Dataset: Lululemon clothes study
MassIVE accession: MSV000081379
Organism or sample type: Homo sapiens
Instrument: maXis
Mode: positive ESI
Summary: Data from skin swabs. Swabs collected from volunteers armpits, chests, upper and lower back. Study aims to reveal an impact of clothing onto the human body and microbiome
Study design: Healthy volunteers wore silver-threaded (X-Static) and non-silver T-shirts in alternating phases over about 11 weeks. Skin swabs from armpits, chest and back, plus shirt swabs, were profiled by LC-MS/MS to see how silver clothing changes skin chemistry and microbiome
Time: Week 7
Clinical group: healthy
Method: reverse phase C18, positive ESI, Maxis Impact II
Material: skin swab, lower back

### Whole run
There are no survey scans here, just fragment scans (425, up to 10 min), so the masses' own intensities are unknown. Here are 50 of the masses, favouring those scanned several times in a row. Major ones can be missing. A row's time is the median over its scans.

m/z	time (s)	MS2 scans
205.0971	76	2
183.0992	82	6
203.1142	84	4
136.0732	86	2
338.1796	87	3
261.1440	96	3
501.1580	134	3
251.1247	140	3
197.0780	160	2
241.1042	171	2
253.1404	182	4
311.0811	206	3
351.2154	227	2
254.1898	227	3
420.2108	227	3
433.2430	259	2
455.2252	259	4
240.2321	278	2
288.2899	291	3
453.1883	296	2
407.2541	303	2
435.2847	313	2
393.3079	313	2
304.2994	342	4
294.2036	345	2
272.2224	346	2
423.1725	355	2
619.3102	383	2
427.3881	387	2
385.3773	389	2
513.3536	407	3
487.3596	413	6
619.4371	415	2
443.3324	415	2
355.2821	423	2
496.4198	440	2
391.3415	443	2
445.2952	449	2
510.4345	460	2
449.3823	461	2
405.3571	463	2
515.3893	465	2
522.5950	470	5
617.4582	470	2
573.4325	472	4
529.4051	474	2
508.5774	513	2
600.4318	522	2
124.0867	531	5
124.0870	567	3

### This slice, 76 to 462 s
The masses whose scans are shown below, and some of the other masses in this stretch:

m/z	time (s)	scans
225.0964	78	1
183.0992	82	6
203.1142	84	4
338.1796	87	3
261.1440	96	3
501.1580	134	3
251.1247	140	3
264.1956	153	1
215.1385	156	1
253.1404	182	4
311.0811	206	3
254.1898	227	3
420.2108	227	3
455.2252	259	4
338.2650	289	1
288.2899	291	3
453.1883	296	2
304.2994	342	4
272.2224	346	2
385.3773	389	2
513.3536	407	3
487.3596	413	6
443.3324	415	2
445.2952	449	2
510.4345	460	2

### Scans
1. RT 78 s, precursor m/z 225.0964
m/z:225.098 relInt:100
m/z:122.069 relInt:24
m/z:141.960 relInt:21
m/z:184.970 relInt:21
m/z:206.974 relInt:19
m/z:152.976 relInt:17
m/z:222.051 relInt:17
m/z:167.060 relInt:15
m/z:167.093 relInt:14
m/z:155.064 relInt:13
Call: Composition C7H14N4NaO3+; not identified further. This ion alone may not settle the call.

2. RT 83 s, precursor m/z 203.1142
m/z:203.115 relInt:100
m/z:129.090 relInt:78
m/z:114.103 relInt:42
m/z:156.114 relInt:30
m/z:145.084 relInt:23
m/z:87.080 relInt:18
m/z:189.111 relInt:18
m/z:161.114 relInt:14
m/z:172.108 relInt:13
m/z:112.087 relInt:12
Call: Composition C7H15N4O3+; not identified further. Confidence 1.00. Class: Organonitrogen compounds.
Peak assignments: m/z 203.115 C7H15N4O3+ (precursor); m/z 114.103 C5H12N3+; m/z 112.087 C5H10N3+; m/z 87.080 C5H11O+

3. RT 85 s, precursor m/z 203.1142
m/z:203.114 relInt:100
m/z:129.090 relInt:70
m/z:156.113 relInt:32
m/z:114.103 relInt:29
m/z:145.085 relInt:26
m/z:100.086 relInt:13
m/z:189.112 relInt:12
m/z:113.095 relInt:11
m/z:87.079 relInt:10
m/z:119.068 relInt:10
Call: Tentative: Dinotefuran (C7H14N4O3, [M+H]+), CN=C(NCC1CCOC1)N[N+](=O)[O-], or a close isomer. Class: Organic nitrogen compounds / Organonitrogen compounds.
Peak assignments: m/z 203.114 C7H15N4O3+ (precursor); m/z 114.103 C5H12N3+; m/z 100.086 C4H10N3+

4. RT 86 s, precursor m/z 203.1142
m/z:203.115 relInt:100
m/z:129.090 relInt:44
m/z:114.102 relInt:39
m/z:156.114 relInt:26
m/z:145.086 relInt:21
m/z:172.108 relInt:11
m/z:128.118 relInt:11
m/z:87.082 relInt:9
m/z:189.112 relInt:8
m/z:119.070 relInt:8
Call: Composition C7H15N4O3+; not identified further. Confidence 1.00. Class: Organonitrogen compounds.
Peak assignments: m/z 203.115 C7H15N4O3+ (precursor); m/z 128.118 C6H14N3+; m/z 119.070 C5H11O3+; m/z 114.102 C5H12N3+; m/z 87.082 C5H11O+

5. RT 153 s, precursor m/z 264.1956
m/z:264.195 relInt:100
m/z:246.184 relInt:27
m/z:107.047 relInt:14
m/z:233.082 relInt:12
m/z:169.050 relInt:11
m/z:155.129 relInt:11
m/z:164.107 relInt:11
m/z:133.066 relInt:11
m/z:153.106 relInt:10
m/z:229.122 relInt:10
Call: Ion C16H26NO2+, likely [M+H]+ of C16H25NO2; structure open.

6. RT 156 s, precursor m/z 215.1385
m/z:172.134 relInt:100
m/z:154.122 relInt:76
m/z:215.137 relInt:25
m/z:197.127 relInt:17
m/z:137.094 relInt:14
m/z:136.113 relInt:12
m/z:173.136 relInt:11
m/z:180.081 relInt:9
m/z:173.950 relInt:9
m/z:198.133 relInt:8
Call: Ion C10H19N2O3+, likely [M+H]+ of C10H18N2O3; structure open. Confidence 0.97.
Peak assignments: m/z 197.127 C10H17N2O2+; m/z 172.134 C9H18NO2+; m/z 154.122 C9H16NO+; m/z 137.094 C4H13N2O3+; m/z 136.113 C9H14N+
Candidates for C10H18N2O3 [M+H]+, with the chance of each: Dethiobiotin, CC1NC(=O)NC1CCCCCC(=O)O (38%); 2-[1-[(carbamoylamino)methyl]cyclohexyl]acetic acid, NC(=O)NCC1(CC(=O)O)CCCCC1 (16%); something else (46%)

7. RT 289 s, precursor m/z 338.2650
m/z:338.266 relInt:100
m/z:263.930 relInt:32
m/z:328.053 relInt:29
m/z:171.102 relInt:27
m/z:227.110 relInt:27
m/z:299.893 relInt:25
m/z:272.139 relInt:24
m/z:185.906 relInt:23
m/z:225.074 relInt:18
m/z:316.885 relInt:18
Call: Tentative composition C18H37NNaO3+. This ion alone may not settle the call.

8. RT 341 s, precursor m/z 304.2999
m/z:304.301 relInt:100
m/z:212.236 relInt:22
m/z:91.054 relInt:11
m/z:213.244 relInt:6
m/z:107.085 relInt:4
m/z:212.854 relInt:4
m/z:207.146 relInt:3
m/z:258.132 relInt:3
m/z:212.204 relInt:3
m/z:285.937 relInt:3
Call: [M]+ of C21H38N: Benzododecinium, CCCCCCCCCCCC[N+](C)(C)Cc1ccccc1, or an isomer much like it. Confidence 0.92. Class: Benzene and substituted derivatives.
Peak assignments: m/z 304.301 C21H38N+ (precursor); m/z 212.236 C14H30N+; m/z 107.085 C8H11+; m/z 91.054 C7H7+

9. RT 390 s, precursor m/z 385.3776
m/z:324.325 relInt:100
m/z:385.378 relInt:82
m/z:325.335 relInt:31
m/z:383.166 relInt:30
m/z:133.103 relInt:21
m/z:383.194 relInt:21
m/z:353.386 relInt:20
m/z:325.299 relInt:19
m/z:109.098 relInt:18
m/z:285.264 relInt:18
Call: Composition C23H49N2O2+; not identified further. A better scan would help confirm this.

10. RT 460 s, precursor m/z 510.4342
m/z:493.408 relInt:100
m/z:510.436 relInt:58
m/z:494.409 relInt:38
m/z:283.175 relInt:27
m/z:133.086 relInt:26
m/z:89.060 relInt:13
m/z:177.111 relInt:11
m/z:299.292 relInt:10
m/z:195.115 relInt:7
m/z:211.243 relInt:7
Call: Composition C27H60NO7+; not identified further. Confidence 0.99. Class: Organooxygen compounds.
Peak assignments: m/z 510.436 C27H60NO7+ (precursor); m/z 493.408 C27H57O7+; m/z 283.175 C12H27O7+; m/z 211.243 C15H31+

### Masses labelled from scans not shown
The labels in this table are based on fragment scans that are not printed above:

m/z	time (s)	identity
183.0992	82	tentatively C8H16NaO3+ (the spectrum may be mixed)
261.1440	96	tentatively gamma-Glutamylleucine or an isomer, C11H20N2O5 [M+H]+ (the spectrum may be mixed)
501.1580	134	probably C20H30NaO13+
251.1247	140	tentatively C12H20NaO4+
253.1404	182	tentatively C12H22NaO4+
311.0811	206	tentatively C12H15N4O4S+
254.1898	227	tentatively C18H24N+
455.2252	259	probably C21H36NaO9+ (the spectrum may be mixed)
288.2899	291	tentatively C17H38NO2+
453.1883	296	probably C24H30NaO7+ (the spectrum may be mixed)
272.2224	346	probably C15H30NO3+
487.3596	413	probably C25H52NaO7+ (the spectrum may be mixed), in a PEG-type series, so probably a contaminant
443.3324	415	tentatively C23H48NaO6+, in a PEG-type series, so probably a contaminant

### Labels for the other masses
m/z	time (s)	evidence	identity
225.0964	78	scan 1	probably C7H14N4NaO3+
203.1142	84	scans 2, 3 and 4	tentatively Dinotefuran or an isomer, C7H14N4O3 [M+H]+
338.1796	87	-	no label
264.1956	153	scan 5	probably C16H25NO2 [M+H]+
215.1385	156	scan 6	probably C10H18N2O3 [M+H]+
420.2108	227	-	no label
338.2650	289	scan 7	tentatively C18H37NNaO3+
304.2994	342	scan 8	Benzododecinium or an isomer, C21H38N [M]+, usually a lab contaminant
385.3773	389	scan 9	probably C23H49N2O2+
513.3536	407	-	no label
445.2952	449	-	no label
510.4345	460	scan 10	C27H60NO7+